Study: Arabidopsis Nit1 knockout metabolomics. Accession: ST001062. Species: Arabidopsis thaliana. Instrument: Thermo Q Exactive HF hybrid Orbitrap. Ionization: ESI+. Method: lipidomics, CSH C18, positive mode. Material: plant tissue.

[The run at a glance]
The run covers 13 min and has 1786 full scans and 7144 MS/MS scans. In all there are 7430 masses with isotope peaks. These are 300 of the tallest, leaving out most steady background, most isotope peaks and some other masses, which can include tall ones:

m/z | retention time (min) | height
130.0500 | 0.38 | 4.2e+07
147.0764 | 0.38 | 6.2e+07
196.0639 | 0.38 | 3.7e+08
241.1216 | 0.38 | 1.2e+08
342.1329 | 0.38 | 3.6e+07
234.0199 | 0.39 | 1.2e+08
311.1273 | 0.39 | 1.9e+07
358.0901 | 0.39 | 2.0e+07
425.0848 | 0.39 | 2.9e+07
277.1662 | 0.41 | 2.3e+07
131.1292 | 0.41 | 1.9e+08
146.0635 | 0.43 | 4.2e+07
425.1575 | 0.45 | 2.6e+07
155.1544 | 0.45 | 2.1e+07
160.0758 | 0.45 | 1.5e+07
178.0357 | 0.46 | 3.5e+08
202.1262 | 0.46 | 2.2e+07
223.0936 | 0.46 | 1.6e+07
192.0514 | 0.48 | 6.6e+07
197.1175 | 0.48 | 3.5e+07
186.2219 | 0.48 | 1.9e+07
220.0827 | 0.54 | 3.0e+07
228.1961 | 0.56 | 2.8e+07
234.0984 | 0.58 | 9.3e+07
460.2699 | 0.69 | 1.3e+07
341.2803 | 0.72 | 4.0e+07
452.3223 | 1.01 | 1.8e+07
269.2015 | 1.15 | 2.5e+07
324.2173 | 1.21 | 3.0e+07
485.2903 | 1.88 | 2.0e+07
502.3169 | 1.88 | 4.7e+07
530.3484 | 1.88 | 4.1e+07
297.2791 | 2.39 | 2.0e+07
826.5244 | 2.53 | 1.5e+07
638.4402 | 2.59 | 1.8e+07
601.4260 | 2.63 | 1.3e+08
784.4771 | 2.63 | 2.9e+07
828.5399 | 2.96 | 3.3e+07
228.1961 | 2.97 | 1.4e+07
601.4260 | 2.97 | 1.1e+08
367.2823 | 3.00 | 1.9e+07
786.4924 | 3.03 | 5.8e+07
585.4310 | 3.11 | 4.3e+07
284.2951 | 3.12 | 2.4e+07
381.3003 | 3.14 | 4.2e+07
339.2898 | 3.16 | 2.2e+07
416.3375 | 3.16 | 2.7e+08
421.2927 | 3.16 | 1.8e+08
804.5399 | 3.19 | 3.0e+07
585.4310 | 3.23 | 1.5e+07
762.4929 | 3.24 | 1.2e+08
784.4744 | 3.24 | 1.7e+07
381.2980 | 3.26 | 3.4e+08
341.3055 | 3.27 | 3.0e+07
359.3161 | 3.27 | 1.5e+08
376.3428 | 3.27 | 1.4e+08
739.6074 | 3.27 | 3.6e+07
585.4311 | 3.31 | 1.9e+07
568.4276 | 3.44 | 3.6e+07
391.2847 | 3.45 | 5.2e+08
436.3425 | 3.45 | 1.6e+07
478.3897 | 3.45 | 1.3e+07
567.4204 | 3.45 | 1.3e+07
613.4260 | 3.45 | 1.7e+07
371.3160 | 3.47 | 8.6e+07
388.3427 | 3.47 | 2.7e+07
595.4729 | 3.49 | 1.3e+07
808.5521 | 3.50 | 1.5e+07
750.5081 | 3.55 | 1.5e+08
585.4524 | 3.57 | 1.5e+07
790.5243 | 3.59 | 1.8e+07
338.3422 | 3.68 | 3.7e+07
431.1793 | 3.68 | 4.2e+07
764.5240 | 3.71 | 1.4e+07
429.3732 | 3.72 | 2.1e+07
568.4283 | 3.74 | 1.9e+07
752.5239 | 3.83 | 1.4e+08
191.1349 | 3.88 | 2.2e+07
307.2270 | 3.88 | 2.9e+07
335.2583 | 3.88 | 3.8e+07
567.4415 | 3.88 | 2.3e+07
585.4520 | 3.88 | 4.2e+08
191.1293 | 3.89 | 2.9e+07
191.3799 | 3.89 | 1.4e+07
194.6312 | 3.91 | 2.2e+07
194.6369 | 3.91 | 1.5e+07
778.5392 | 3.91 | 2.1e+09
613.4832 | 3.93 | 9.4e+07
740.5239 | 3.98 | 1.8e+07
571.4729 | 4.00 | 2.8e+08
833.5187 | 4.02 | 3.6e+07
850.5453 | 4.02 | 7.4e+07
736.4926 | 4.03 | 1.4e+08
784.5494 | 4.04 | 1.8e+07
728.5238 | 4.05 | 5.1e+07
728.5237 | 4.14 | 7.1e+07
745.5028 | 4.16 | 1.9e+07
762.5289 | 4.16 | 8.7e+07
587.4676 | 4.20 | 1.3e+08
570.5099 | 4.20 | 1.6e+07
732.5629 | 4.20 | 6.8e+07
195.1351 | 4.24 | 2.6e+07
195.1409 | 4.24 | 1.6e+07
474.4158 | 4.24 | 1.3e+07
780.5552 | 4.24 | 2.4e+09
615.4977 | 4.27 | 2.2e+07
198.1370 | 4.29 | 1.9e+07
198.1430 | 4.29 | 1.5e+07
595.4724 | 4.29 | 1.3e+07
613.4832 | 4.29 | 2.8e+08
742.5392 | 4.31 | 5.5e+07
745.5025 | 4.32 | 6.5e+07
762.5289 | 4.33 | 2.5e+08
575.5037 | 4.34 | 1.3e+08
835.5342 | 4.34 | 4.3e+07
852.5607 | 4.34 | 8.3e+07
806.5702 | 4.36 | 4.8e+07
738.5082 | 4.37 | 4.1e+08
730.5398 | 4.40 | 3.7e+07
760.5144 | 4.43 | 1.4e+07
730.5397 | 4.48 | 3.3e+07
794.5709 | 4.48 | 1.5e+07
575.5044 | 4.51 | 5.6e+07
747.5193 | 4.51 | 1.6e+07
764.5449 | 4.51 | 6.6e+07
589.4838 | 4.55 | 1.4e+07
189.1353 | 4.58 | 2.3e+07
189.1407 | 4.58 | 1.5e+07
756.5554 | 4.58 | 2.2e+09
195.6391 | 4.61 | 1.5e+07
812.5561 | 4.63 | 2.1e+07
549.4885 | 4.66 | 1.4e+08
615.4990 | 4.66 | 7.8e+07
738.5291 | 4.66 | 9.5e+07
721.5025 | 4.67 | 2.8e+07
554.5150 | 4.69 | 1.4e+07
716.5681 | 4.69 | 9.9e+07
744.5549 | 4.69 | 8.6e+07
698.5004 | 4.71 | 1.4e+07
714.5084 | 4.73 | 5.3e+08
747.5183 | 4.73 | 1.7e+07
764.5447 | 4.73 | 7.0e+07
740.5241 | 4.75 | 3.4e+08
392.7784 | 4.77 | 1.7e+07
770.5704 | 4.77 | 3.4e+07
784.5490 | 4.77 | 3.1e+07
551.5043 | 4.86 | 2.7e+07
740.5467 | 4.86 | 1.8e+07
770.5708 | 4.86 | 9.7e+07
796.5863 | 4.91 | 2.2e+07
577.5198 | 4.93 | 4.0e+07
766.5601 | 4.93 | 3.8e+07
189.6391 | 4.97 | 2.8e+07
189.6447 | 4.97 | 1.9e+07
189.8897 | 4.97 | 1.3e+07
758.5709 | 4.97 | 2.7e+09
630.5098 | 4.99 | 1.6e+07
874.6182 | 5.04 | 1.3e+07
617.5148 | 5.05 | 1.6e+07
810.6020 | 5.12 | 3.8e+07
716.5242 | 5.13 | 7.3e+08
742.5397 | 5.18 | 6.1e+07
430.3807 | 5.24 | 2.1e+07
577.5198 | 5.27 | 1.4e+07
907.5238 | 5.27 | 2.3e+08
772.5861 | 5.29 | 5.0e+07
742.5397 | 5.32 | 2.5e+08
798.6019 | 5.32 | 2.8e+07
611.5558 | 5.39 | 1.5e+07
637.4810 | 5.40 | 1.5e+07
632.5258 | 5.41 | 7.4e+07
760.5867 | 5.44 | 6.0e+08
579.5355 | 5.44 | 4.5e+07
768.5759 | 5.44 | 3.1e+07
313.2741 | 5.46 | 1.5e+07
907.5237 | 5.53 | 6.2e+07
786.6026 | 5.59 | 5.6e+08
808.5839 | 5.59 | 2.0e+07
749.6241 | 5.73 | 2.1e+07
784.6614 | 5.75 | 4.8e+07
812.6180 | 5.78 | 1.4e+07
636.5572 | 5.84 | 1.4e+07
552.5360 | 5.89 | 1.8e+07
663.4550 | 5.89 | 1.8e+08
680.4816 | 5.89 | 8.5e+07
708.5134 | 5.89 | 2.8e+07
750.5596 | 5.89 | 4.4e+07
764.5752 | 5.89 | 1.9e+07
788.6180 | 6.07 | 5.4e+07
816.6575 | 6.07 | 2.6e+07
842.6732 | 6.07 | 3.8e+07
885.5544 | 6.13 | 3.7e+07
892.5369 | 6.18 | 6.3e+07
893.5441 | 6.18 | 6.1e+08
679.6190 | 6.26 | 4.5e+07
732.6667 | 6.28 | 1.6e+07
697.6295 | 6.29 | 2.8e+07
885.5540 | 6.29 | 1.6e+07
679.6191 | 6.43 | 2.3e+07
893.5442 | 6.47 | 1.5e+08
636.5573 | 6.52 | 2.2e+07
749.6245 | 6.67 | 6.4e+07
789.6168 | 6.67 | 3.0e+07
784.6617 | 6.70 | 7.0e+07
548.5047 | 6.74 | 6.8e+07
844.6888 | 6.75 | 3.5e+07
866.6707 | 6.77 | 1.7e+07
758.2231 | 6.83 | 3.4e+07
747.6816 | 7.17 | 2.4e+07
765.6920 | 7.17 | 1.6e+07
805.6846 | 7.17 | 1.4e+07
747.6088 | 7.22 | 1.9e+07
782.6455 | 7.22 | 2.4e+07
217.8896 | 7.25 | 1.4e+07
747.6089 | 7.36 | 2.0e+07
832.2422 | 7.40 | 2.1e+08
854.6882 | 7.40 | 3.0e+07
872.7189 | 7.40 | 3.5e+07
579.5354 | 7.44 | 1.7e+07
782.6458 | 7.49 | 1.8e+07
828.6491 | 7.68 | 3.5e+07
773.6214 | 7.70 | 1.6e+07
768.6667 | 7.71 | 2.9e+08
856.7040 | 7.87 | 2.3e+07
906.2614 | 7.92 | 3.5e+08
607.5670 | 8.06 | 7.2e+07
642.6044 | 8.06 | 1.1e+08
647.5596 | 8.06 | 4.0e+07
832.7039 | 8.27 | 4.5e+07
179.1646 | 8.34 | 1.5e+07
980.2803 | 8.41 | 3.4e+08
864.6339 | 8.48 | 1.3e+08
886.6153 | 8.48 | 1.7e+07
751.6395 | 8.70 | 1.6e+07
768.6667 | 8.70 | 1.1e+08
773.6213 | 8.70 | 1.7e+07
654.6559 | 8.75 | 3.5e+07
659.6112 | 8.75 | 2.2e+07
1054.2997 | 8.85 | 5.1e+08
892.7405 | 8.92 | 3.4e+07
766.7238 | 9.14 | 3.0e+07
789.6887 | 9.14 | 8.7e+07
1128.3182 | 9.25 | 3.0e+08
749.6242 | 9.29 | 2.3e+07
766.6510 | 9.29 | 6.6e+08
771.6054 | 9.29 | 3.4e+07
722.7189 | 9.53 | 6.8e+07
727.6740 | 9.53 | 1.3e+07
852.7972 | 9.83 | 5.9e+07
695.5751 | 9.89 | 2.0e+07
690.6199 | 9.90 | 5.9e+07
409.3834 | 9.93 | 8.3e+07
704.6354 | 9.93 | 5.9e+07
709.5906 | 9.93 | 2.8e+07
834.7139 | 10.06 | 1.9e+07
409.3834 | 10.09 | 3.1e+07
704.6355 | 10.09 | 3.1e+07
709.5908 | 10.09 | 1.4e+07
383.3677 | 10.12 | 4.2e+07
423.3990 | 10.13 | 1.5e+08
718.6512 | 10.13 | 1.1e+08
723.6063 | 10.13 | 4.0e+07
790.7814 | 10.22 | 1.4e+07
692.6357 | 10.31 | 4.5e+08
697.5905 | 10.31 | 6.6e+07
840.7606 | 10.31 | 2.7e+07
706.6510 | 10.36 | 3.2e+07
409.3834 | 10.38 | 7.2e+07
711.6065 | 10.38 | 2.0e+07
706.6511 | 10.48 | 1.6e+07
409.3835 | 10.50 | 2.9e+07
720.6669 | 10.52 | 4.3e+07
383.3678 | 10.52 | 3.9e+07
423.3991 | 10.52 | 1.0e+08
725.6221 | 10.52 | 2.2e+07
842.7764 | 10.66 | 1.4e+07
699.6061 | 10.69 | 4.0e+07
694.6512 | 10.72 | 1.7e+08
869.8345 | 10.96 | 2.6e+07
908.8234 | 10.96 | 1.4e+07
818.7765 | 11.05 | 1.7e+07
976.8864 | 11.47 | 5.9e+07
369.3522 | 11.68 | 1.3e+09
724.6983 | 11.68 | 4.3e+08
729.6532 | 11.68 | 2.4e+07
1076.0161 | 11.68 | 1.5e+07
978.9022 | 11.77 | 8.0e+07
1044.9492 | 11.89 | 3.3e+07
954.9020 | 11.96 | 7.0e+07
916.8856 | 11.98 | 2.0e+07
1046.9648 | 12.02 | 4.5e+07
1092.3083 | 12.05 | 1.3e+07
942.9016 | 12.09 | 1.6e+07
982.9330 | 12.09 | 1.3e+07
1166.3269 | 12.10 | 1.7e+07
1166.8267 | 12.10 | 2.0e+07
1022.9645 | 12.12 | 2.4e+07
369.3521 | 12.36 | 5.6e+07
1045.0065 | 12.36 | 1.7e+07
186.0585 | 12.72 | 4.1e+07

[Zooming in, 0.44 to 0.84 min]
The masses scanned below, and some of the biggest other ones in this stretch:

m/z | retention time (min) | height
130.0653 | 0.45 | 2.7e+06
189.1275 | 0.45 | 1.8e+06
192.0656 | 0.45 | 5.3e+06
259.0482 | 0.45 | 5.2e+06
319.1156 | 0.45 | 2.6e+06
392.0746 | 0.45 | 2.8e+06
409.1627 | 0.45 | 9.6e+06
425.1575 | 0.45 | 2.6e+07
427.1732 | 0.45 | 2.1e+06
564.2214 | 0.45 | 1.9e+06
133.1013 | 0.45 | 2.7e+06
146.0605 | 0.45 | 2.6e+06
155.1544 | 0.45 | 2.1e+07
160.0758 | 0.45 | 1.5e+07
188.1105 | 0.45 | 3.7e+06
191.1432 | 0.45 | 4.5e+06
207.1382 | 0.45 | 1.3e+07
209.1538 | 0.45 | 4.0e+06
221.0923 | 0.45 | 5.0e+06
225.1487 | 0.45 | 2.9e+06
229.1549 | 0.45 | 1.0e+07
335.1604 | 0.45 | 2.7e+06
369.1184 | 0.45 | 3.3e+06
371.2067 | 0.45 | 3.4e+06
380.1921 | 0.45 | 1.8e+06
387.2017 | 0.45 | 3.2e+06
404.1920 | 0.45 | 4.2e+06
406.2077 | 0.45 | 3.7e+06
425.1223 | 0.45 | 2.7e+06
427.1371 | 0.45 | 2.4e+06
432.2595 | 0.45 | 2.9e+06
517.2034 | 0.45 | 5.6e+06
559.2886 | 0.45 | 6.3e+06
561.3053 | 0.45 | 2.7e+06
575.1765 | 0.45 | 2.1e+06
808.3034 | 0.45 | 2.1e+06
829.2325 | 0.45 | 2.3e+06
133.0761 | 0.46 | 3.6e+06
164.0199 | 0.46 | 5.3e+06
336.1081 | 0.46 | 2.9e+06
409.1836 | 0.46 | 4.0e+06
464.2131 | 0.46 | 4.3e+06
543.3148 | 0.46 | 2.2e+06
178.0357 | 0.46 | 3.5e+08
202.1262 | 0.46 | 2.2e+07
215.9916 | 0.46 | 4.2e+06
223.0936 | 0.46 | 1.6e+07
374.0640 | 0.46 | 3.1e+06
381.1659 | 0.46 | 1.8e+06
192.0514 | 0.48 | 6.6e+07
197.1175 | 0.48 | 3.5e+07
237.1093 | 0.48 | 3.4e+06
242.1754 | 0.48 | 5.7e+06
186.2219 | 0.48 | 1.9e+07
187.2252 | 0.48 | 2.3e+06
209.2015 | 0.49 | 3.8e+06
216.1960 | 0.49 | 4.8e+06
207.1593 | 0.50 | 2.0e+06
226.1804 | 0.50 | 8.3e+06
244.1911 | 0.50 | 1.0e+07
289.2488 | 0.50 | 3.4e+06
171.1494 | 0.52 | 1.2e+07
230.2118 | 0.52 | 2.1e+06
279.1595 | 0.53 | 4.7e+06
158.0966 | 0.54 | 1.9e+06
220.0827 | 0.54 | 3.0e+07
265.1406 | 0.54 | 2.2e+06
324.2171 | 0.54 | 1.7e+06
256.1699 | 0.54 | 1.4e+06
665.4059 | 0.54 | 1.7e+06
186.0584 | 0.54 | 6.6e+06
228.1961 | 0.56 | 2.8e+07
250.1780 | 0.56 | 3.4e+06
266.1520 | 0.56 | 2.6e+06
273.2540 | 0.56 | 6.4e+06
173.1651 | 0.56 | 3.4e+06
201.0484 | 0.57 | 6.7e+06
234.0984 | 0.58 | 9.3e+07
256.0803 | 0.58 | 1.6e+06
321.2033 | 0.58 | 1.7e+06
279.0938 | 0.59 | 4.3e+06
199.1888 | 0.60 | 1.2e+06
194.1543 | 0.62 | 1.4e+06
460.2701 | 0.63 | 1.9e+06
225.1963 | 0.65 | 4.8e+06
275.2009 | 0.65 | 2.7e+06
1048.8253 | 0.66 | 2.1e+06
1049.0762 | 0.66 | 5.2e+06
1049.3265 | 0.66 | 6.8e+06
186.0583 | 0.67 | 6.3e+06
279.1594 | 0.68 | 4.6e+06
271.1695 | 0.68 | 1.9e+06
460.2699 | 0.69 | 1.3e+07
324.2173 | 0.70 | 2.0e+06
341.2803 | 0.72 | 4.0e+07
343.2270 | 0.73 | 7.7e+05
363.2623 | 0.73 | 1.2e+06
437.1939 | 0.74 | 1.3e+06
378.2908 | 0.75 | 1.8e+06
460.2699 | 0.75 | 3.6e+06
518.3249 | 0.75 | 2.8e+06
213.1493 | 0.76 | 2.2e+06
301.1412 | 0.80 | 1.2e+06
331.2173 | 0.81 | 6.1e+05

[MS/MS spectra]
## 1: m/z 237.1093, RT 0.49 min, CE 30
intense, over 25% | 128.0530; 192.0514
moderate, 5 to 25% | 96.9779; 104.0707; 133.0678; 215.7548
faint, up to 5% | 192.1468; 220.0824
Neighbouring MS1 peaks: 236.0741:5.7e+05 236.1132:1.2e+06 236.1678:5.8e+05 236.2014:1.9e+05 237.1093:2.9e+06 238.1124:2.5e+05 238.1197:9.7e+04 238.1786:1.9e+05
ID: Tentatively 7-Methylsulfinylheptyl isothiocyanate, C[S+]([O-])CCCCCCCN=C=S (C9H17NOS2, [M+NH4]+). This ion alone may not settle the call. (p = 0.51).
Peak assignments: 192.0514 = C7H14NOS2+ loss of C2H7N; 133.0678 = C6H13OS+; 128.0530 = C6H10NS+; 96.9779 = CH5OS2+

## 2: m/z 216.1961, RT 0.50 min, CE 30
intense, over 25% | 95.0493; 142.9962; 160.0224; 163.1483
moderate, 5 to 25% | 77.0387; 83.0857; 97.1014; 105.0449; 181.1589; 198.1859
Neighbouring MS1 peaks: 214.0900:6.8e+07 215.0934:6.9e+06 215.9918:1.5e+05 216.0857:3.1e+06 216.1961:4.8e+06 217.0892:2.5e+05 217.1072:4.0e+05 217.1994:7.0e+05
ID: Best ion formula, uncertain: C12H26NO2+. Some main peaks are unassigned, so the spectrum may be mixed.

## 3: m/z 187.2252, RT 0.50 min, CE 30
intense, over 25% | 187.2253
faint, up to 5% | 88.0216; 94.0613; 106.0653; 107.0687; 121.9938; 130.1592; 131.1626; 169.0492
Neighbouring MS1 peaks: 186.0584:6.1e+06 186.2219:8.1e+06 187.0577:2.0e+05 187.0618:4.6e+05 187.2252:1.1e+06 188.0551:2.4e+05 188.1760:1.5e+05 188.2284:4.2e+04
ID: Ion formula C12H28N+; adduct and structure open. The selected precursor is its M+1 isotope peak.

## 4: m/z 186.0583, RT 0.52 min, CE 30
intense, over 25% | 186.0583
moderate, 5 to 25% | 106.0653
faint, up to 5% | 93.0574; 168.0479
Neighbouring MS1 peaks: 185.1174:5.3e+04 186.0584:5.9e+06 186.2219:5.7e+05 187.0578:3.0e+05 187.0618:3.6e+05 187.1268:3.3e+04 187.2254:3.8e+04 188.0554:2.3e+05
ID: Best ion formula, uncertain: C8H12NO2S+. The call may need more than this one scan. (p = 0.67).
Peak assignments: 186.0583 = C8H12NO2S+ precursor; 168.0479 = C8H10NOS+ loss of H2O; 106.0653 = C7H8N+ loss of CH4O2S; 93.0574 = C6H7N+•

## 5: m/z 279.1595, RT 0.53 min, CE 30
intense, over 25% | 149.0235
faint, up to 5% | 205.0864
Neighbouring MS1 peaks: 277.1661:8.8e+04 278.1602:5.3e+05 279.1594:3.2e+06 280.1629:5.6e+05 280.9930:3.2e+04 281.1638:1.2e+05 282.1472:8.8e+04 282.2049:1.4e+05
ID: [M+H]+ of C16H22O4; a weak lead is Dibutyl phthalate, CCCCOC(=O)c1ccccc1C(=O)OCCCC or something close to it. (p = 0.61). Class: Benzene and substituted derivatives.
Ranked candidates for C16H22O4 [M+H]+: Dibutyl phthalate, CCCCOC(=O)c1ccccc1C(=O)OCCCC: 48%; Diisobutyl phthalate, CC(C)COC(=O)c1ccccc1C(=O)OCC(C)C: 7%; Octyl hydrogen phthalate, CCCCCCCCOC(=O)c1ccccc1C(=O)O: 6%; Butyl isobutyl phthalate, CCCCOC(=O)c1ccccc1C(=O)OCC(C)C: 3%; none of these: 36%
Peak assignments: 149.0235 = C8H5O3+

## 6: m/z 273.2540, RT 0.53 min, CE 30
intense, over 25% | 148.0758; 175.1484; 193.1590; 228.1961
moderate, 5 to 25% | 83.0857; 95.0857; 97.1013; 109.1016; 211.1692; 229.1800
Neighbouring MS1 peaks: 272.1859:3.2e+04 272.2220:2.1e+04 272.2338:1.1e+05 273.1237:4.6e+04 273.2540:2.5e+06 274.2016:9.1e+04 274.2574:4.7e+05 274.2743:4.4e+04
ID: Best ion formula, uncertain: C15H33N2O2+. This ion alone may not settle the call. (p = 0.89).
Peak assignments: 228.1961 = C13H26NO2+ loss of C2H7N; 109.1016 = C8H13+; 97.1013 = C7H13+; 95.0857 = C7H11+; 83.0857 = C6H11+

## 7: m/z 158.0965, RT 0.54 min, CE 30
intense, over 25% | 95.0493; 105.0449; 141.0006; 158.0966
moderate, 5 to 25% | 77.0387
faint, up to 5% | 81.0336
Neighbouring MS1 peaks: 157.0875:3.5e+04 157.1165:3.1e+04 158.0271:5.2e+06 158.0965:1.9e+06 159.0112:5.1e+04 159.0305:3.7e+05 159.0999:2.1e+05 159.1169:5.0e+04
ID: Small ions: 77.0387 C6H5+. The spectrum may be mixed.

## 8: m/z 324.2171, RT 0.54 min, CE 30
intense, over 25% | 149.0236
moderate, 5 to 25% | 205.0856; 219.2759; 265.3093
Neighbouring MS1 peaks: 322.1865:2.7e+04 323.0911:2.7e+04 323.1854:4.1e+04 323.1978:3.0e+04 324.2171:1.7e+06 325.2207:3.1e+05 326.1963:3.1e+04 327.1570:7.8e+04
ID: Best ion formula, uncertain: C18H30NO4+. (p = 0.52). Class: Benzene and substituted derivatives.
Peak assignments: 149.0236 = C8H5O3+

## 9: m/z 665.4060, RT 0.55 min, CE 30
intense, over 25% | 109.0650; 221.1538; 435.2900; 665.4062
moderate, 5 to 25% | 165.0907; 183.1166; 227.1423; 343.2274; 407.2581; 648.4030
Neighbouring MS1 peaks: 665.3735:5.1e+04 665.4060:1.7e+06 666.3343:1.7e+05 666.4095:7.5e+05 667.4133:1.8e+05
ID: Best ion formula, uncertain: C40H57O8+. (p = 0.50).
Peak assignments: 665.4062 = C40H57O8+ precursor; 648.4030 = C40H56O7+•; 435.2900 = C29H39O3+; 407.2581 = C27H35O3+; 343.2274 = C22H31O3+; 221.1538 = C14H21O2+; 183.1166 = C14H15+; 165.0907 = C10H13O2+; 109.0650 = C7H9O+

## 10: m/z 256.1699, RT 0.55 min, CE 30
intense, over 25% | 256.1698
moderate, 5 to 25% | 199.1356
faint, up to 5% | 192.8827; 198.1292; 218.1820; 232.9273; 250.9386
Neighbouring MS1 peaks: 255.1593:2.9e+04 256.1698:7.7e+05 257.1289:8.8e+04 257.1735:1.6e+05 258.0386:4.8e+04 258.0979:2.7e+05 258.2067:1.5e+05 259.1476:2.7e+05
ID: Candidate ion formulas, none certain: C17H22NO+, score 0.70. The first would be C17H21NO as [M+H]+.

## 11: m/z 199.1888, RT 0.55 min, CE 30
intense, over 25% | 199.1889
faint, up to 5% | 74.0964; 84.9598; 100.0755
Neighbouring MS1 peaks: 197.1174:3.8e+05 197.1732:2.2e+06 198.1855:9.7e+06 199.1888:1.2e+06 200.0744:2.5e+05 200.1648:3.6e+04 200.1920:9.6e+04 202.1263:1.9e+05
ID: Ion formula C12H24NO+; adduct and structure open. The selected precursor is its M+1 isotope peak.

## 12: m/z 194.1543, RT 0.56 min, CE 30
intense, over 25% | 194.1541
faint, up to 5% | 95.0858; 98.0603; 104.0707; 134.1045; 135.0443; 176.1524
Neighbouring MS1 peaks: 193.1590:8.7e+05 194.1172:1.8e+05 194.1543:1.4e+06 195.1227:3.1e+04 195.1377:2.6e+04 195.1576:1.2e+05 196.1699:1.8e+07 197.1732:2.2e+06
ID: Ion formula C12H20NO+; adduct and structure open. This ion alone may not settle the call.

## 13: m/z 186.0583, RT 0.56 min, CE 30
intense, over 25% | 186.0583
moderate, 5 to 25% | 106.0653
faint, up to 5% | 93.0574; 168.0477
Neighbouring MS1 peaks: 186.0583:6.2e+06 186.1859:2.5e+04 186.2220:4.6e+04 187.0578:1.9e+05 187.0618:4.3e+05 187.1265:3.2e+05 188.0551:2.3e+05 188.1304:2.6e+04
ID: Best ion formula, uncertain: C8H12NO2S+. The call may need more than this one scan. (p = 0.72).
Peak assignments: 186.0583 = C8H12NO2S+ precursor; 168.0477 = C8H10NOS+ loss of H2O; 106.0653 = C7H8N+ loss of CH4O2S; 93.0574 = C6H7N+•

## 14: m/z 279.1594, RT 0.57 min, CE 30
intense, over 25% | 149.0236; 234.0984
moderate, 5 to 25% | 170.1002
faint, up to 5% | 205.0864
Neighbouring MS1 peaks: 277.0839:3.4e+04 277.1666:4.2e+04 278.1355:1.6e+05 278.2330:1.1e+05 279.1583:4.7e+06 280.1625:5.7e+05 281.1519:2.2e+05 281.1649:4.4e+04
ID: [M+H]+ of C16H22O4; a weak lead is Dibutyl phthalate, CCCCOC(=O)c1ccccc1C(=O)OCCCC or something close to it. (p = 0.56). Class: Benzene and substituted derivatives.
Peak assignments: 149.0236 = C8H5O3+

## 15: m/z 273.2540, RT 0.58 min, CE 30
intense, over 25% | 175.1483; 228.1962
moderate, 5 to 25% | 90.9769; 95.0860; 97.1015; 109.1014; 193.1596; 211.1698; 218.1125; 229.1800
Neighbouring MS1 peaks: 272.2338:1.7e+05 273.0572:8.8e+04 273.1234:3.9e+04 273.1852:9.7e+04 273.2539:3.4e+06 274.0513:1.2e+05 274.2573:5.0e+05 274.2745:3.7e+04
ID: Best ion formula, uncertain: C15H33N2O2+. This ion alone may not settle the call. (p = 0.84).
Peak assignments: 228.1962 = C13H26NO2+ loss of C2H7N; 109.1014 = C8H13+; 97.1015 = C7H13+; 95.0860 = C7H11+

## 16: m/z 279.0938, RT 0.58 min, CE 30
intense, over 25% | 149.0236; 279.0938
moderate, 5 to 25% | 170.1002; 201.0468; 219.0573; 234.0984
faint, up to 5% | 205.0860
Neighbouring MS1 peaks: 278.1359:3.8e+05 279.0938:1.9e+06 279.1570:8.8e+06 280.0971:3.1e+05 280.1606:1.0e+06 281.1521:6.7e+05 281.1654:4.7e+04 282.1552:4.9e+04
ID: Ion formula C18H16OP+; adduct and structure open. The spectrum may be mixed.

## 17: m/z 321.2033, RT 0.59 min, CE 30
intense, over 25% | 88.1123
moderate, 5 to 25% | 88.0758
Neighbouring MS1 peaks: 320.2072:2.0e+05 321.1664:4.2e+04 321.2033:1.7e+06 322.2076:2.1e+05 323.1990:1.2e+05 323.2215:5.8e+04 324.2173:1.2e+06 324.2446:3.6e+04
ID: Candidate ion formulas, none certain: C15H33N2OS2+, score 0.84. The first would be C15H32N2OS2 as [M+H]+. Assuming C15H33N2OS2+: peaks explained: 88.1123 C5H14N+, 88.0758 C4H10NO+.

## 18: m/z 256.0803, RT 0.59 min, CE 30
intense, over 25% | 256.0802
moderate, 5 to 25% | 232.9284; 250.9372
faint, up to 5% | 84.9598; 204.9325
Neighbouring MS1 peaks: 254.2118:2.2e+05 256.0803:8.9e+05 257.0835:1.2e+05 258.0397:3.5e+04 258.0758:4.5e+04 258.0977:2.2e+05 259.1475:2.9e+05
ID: Ion formula C10H19NNaOS2+; adduct and structure open. This ion alone may not settle the call.

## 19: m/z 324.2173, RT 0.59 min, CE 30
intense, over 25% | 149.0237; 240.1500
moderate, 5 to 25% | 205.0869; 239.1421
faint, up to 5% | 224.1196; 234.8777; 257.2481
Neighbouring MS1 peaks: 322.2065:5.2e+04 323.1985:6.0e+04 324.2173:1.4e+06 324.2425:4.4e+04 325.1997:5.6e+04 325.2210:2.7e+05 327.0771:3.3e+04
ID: Best ion formula, uncertain: C18H30NO4+. (p = 0.89). Class: Benzene and substituted derivatives. A better scan would help confirm this.
Peak assignments: 149.0237 = C8H5O3+

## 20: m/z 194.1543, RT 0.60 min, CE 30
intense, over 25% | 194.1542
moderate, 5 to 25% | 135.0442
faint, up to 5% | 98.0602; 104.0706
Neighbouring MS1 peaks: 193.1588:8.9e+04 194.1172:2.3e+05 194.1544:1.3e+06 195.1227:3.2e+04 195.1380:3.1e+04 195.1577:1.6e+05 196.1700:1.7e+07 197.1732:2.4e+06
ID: Best ion formula, uncertain: C12H20NO+. This ion alone may not settle the call.

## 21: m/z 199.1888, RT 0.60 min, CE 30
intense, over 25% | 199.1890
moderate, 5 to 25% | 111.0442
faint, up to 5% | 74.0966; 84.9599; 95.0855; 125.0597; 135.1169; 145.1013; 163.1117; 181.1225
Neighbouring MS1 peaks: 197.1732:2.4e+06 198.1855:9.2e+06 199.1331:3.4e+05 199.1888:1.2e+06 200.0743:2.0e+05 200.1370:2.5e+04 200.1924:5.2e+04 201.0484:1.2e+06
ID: Ion formula C12H24NO+; adduct and structure open. The selected precursor is its M+1 isotope peak.

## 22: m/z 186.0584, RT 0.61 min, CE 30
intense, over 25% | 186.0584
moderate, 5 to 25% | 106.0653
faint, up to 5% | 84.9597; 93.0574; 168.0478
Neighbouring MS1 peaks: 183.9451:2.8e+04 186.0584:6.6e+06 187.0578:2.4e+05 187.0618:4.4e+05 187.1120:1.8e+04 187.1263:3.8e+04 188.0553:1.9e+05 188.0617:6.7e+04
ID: Best ion formula, uncertain: C8H12NO2S+. The call may need more than this one scan. (p = 0.81).
Peak assignments: 186.0584 = C8H12NO2S+ precursor; 168.0478 = C8H10NOS+ loss of H2O; 106.0653 = C7H8N+ loss of CH4O2S; 93.0574 = C6H7N+•

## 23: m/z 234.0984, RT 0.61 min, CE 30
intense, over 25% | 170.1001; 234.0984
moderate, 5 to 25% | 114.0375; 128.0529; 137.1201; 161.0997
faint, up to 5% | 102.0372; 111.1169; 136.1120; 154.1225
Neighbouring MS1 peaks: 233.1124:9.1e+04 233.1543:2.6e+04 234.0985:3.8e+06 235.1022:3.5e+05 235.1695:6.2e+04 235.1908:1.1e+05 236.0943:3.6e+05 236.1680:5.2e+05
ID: C10H19NOS2, [M+H]+: 1-isothiocyanato-8-methanesulfinyloctane or an isomer (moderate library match). CS(=O)CCCCCCCCN=C=S. Compound class: Sulfoxides.
Peak assignments: 234.0984 = C10H20NOS2+ precursor; 170.1001 = C9H16NS+ loss of CH4OS; 161.0997 = C8H17OS+ loss of C2H3NS; 136.1120 = C9H14N+; 128.0529 = C6H10NS+; 114.0375 = C5H8NS+

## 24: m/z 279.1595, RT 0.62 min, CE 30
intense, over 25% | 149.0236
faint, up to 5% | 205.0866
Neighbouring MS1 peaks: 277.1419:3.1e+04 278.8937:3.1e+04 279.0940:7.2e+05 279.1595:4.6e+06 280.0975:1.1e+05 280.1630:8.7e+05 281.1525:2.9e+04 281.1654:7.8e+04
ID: [M+H]+ of C16H22O4; a weak lead is Dibutyl phthalate, CCCCOC(=O)c1ccccc1C(=O)OCCCC or something close to it. (p = 0.52). Class: Benzene and substituted derivatives.
Ranked candidates for C16H22O4 [M+H]+: Dibutyl phthalate, CCCCOC(=O)c1ccccc1C(=O)OCCCC: 48%; none of these: 52%
Peak assignments: 149.0236 = C8H5O3+

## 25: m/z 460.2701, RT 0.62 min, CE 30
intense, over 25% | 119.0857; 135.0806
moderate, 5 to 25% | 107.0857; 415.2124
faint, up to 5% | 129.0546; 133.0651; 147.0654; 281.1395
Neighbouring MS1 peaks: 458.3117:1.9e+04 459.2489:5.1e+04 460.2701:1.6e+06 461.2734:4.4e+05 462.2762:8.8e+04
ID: Best ion formula, uncertain: C26H38NO6+. A better scan would help confirm this. (p = 0.80).
Peak assignments: 415.2124 = C24H31O6+ loss of C2H7N; 281.1395 = C15H21O5+; 135.0806 = C9H11O+; 129.0546 = C6H9O3+; 119.0857 = C9H11+; 107.0857 = C8H11+

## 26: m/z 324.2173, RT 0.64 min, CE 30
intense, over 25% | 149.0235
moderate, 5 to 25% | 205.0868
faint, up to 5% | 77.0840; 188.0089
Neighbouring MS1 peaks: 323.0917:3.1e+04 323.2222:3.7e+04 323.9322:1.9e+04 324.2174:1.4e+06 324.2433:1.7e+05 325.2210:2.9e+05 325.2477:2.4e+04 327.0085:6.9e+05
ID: Best ion formula, uncertain: C18H30NO4+. (p = 0.77). Class: Benzene and substituted derivatives.
Ranked candidates for C18H26O4 [M+NH4]+: Dipentyl phthalate, CCCCCOC(=O)c1ccccc1C(=O)OCCCCC: 10%; none of these: 90%
Peak assignments: 149.0235 = C8H5O3+

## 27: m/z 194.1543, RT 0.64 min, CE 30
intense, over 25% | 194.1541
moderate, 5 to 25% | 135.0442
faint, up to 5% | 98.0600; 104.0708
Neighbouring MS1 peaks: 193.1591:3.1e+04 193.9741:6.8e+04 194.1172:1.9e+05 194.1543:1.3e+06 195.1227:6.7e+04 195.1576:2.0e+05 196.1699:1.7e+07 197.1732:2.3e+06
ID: Best ion formula, uncertain: C12H20NO+. This ion alone may not settle the call.

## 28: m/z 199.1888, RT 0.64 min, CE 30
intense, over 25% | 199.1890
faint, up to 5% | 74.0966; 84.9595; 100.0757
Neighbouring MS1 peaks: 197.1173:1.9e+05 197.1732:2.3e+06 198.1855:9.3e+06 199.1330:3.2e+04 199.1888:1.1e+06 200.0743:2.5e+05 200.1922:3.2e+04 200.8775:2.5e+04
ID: Best ion formula, uncertain: C12H24NO+. The selected precursor is its M+1 isotope peak. (p = 0.87)

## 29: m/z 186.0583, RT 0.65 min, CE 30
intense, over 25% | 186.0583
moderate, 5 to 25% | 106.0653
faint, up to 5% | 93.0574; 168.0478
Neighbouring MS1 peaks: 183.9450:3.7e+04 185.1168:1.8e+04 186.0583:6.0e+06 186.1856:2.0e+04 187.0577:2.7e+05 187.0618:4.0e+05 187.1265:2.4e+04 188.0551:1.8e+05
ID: Best ion formula, uncertain: C8H12NO2S+. The call may need more than this one scan. (p = 0.58).
Peak assignments: 186.0583 = C8H12NO2S+ precursor; 168.0478 = C8H10NOS+ loss of H2O; 106.0653 = C7H8N+ loss of CH4O2S; 93.0574 = C6H7N+•

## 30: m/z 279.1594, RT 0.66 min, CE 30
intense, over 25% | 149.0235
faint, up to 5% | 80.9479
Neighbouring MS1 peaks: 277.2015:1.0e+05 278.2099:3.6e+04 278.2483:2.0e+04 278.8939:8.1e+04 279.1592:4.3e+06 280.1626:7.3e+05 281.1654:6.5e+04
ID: [M+H]+ of C16H22O4; a weak lead is Dibutyl phthalate, CCCCOC(=O)c1ccccc1C(=O)OCCCC or something close to it. (p = 0.52). Class: Benzene and substituted derivatives.
Ranked candidates for C16H22O4 [M+H]+: Dibutyl phthalate, CCCCOC(=O)c1ccccc1C(=O)OCCCC: 47%; Octyl hydrogen phthalate, CCCCCCCCOC(=O)c1ccccc1C(=O)O: 4%; Diisobutyl phthalate, CC(C)COC(=O)c1ccccc1C(=O)OCC(C)C: 3%; none of these: 46%
Peak assignments: 149.0235 = C8H5O3+

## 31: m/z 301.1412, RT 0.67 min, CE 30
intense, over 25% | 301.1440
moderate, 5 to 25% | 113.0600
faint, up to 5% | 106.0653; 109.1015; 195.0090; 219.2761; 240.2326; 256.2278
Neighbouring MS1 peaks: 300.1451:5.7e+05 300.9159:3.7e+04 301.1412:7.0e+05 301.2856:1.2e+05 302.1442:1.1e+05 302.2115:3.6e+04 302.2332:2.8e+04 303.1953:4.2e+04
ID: Small ions: 113.0600 C6H9O2+, 109.1015 C8H13+, 106.0653 C7H8N+.

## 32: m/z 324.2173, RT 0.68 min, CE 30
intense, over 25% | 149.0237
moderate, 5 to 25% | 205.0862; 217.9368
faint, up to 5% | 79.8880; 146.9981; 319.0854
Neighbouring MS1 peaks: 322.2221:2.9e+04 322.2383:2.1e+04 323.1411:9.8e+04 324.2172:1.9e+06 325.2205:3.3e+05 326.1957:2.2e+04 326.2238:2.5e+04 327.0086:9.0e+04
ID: Best ion formula, uncertain: C18H30NO4+. (p = 0.89). Class: Benzene and substituted derivatives.
Peak assignments: 149.0237 = C8H5O3+

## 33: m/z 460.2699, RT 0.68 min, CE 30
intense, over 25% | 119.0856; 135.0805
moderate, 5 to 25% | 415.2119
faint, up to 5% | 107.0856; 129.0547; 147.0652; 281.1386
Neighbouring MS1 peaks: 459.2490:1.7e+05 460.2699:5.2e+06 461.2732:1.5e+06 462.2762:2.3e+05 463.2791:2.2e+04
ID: Best ion formula, uncertain: C26H38NO6+. A better scan would help confirm this. (p = 0.80).
Peak assignments: 415.2119 = C24H31O6+ loss of C2H7N; 281.1386 = C15H21O5+; 135.0805 = C9H11O+; 119.0856 = C9H11+; 107.0856 = C8H11+

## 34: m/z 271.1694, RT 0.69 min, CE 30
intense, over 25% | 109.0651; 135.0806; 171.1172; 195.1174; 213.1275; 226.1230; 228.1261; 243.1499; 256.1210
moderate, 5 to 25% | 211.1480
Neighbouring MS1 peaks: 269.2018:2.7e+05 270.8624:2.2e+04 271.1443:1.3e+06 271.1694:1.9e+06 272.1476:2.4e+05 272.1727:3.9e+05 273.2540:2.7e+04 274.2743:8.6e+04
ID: Best ion formula, uncertain: C18H23O2+.

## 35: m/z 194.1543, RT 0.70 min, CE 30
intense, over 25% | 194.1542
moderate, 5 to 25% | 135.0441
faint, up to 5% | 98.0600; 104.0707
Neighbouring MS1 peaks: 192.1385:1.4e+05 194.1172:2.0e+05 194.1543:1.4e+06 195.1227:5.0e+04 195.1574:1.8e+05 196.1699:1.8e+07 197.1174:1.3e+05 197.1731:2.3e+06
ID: Best ion formula, uncertain: C12H20NO+. This ion alone may not settle the call.

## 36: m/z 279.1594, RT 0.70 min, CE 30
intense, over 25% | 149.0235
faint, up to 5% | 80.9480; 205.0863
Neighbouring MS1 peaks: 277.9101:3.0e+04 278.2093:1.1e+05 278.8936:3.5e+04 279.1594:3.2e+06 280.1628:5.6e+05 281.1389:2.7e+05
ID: [M+H]+ of C16H22O4; a weak lead is Dibutyl phthalate, CCCCOC(=O)c1ccccc1C(=O)OCCCC or something close to it. (p = 0.61). Class: Benzene and substituted derivatives.
Ranked candidates for C16H22O4 [M+H]+: Dibutyl phthalate, CCCCOC(=O)c1ccccc1C(=O)OCCCC: 47%; Diisobutyl phthalate, CC(C)COC(=O)c1ccccc1C(=O)OCC(C)C: 5%; Octyl hydrogen phthalate, CCCCCCCCOC(=O)c1ccccc1C(=O)O: 4%; none of these: 44%
Peak assignments: 149.0235 = C8H5O3+

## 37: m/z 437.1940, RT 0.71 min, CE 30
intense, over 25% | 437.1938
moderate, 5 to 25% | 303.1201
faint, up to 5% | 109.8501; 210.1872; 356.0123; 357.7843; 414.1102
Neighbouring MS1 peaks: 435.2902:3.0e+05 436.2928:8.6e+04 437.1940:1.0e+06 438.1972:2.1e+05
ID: Best ion formula, uncertain: C24H30NaO6+. A better scan would help confirm this.

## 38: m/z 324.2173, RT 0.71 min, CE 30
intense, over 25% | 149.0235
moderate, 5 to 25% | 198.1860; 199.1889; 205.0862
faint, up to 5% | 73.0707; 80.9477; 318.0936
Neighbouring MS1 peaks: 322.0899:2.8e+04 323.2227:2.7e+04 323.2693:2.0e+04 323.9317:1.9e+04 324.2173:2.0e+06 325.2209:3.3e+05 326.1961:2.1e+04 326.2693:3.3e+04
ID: Likely formula C18H26O4 ([M+NH4]+, ion C18H30NO4+). (p = 0.96). Class: Benzene and substituted derivatives.
Ranked candidates for C18H26O4 [M+NH4]+: 1-O-butyl 2-O-hexyl benzene-1,2-dicarboxylate, CCCCCCOC(=O)c1ccccc1C(=O)OCCCC: 12%; none of these: 88%
Peak assignments: 198.1860 = C12H24NO+; 149.0235 = C8H5O3+

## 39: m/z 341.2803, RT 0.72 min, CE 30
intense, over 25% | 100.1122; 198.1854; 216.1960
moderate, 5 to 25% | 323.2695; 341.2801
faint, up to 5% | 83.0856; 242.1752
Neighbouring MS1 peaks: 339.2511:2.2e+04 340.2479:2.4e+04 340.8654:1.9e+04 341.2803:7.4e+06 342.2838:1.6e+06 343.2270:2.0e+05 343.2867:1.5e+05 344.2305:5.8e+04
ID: Level 2: CUDA (internal standard) | C19H36N2O3 | [M+H]+ | C1CCCC(NC(O)=NCCCCCCCCCCCC(=O)O)C1 Chain isomers are possible. (Lipids and lipid-like molecules > Fatty Acyls).
Peak assignments: 341.2801 = C19H37N2O3+ precursor; 323.2695 = C19H35N2O2+ loss of H2O; 242.1752 = C13H24NO3+ loss of C6H13N; 216.1960 = C12H26NO2+; 198.1854 = C12H24NO+; 100.1122 = C6H14N+; 83.0856 = C6H11+

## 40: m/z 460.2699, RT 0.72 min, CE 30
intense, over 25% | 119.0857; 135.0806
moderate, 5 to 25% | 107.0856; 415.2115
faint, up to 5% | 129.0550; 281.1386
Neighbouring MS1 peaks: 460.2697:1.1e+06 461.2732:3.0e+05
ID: Best ion formula, uncertain: C26H38NO6+. A better scan would help confirm this. (p = 0.80).
Peak assignments: 415.2115 = C24H31O6+ loss of C2H7N; 135.0806 = C9H11O+; 129.0550 = C6H9O3+; 119.0857 = C9H11+; 107.0856 = C8H11+

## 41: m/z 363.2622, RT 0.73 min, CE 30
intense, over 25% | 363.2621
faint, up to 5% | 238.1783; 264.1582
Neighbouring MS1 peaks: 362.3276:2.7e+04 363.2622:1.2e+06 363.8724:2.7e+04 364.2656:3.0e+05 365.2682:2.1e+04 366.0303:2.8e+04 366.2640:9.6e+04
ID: Elutes with scan 39, and the two masses fit one molecule, C19H36N2O3, as [M+H]+ there and [M+Na]+ here. [M+Na]+ of C19H36N2O3; probably CUDA (internal standard), O=C(O)CCCCCCCCCCCNC(=O)NC1CCCCC1 or a near isomer. (p = 0.72).
Ranked candidates for C19H36N2O3 [M+Na]+: CUDA (internal standard), O=C(O)CCCCCCCCCCCNC(=O)NC1CCCCC1: 30%; methyl 11-(cyclohexylcarbamoylamino)undecanoate, COC(=O)CCCCCCCCCCNC(=O)NC1CCCCC1: 6%; none of these: 64%
Peak assignments: 363.2621 = C19H36N2NaO3+ precursor; 264.1582 = C13H23NNaO3+ loss of C6H13N; 238.1783 = C12H25NNaO2+

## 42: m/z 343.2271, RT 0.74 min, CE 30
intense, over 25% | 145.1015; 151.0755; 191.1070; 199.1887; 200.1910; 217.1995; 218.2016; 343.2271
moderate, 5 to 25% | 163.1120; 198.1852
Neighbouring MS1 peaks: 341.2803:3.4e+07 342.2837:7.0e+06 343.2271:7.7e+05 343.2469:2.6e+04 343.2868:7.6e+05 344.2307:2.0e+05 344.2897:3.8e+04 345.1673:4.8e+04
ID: Best ion formula, uncertain: C22H31O3+. The spectrum may be mixed.

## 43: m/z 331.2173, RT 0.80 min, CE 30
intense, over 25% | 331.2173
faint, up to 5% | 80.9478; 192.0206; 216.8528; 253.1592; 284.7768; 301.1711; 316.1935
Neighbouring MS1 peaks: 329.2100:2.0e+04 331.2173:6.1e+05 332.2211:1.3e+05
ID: Tentatively Leucomalachite green, CN(C)c1ccc(C(c2ccccc2)c2ccc(N(C)C)cc2)cc1 (C23H26N2, [M+H]+).

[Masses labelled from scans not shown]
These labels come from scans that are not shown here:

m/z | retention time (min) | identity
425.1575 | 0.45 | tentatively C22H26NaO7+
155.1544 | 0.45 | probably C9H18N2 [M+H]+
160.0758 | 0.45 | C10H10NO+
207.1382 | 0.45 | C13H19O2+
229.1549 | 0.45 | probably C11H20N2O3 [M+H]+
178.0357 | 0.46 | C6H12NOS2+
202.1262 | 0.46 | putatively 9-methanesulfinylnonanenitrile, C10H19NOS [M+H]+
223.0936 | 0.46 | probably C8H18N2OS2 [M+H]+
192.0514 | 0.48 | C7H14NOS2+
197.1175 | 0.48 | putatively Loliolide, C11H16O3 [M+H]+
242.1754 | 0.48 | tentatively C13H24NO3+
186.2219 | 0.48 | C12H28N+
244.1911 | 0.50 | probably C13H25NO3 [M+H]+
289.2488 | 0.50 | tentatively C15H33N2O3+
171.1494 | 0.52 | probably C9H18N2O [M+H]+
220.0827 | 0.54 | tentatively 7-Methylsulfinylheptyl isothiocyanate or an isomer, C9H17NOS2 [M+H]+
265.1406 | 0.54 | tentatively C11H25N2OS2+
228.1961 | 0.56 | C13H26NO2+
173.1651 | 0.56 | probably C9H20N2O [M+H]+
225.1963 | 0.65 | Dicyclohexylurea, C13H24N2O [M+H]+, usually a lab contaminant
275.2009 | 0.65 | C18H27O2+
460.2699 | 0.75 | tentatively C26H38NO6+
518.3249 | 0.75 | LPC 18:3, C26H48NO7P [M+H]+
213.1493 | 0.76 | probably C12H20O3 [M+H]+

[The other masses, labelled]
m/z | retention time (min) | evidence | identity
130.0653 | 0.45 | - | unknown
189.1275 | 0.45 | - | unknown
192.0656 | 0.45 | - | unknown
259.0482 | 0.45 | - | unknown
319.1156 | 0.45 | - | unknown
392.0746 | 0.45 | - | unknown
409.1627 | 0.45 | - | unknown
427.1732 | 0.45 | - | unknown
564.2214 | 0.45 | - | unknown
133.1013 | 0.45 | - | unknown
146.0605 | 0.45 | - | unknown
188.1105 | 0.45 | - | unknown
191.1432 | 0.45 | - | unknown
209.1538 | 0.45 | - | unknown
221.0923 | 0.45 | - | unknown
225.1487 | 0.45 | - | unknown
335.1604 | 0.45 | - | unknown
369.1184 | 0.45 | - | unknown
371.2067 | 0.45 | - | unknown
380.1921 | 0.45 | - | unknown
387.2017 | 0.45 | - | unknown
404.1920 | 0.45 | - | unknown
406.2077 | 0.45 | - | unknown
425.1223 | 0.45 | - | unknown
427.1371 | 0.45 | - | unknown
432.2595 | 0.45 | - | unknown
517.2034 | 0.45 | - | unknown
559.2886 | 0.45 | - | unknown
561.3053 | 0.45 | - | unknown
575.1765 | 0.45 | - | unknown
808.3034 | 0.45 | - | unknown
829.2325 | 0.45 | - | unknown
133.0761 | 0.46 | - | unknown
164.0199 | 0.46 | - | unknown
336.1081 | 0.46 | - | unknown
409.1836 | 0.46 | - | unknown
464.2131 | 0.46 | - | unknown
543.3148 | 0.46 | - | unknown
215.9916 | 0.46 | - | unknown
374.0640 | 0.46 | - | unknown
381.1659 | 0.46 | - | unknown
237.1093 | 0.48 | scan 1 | tentatively 7-Methylsulfinylheptyl isothiocyanate, C9H17NOS2 [M+NH4]+
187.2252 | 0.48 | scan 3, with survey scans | probably an isotope peak of 186.2219
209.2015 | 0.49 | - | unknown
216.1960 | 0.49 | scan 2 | tentatively C12H26NO2+ (the spectrum may be mixed)
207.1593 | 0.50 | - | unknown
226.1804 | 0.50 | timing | probably [M+H-H2O]+ of the molecule that gives 244.1911 (C13H25NO3)
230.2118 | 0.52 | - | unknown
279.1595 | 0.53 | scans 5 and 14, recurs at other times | tentatively Dibutyl phthalate or an isomer, C16H22O4 [M+H]+, usually a lab contaminant (perhaps background, or a peak's tail)
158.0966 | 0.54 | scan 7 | unknown
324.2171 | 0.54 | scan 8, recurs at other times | tentatively C18H30NO4+ (perhaps background, or a peak's tail)
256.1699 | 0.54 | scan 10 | unknown
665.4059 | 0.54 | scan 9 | tentatively C40H57O8+
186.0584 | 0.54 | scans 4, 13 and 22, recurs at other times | tentatively C8H12NO2S+ (perhaps background, or a peak's tail)
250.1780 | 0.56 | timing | probably [M+Na]+ of the molecule that gives 228.1961 (C13H25NO2)
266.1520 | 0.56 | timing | probably [M+K]+ of the molecule that gives 228.1961 (C13H25NO2)
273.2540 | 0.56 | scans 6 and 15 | tentatively C15H33N2O2+
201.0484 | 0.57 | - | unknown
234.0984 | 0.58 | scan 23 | tentatively 1-isothiocyanato-8-methanesulfinyloctane or an isomer, C10H19NOS2 [M+H]+
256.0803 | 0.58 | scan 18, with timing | probably [M+Na]+ of the molecule that gives 234.0984 (tentatively 1-isothiocyanato-8-methanesulfinyloctane or an isomer)
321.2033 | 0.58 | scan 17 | unknown
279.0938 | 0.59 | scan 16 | probably C18H16OP+ (the spectrum may be mixed)
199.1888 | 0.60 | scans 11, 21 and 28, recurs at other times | perhaps an isotope peak of C12H24NO+ (perhaps background, or a peak's tail)
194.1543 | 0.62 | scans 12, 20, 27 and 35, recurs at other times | probably C12H20NO+ (perhaps background, or a peak's tail)
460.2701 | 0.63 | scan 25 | tentatively C26H38NO6+
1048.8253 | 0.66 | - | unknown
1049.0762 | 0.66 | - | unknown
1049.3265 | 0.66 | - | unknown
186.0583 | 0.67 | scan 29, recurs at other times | tentatively C8H12NO2S+ (perhaps background, or a peak's tail)
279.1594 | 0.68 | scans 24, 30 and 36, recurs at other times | tentatively Dibutyl phthalate or an isomer, C16H22O4 [M+H]+, usually a lab contaminant (perhaps background, or a peak's tail)
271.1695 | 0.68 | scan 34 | tentatively C18H23O2+
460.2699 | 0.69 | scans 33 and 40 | tentatively C26H38NO6+
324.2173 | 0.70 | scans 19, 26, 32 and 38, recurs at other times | probably C18H26O4 [M+NH4]+ (perhaps background, or a peak's tail)
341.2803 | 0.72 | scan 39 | putatively CUDA (internal standard) or an isomer, C19H36N2O3 [M+H]+, often an added standard
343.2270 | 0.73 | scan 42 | tentatively C22H31O3+ (the spectrum may be mixed)
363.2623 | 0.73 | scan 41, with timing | probably [M+Na]+ of the molecule that gives 341.2803 (putatively CUDA (internal standard) or an isomer), often an added standard
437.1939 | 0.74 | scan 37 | tentatively C24H30NaO6+
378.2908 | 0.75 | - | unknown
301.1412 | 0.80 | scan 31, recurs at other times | unknown (perhaps background, or a peak's tail)
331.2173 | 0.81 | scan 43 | tentatively Leucomalachite green, C23H26N2 [M+H]+

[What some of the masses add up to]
- At 0.50 min, 2 masses probably come from one molecule, C13H25NO3: 244.1911 [M+H]+ and 226.1804 [M+H-H2O]+.
- At 0.56 min, 3 masses probably come from one molecule, C13H25NO2: 228.1961 [M+H]+, 250.1780 [M+Na]+ and 266.1520 [M+K]+.
- At 0.58 min, 2 masses probably come from one molecule, tentatively 1-isothiocyanato-8-methanesulfinyloctane or an isomer (C10H19NOS2): 234.0984 [M+H]+ and 256.0803 [M+Na]+.
- At 0.72 min, 2 masses probably come from one molecule, putatively CUDA (internal standard) or an isomer (C19H36N2O3), often an added standard: 341.2803 [M+H]+ and 363.2623 [M+Na]+.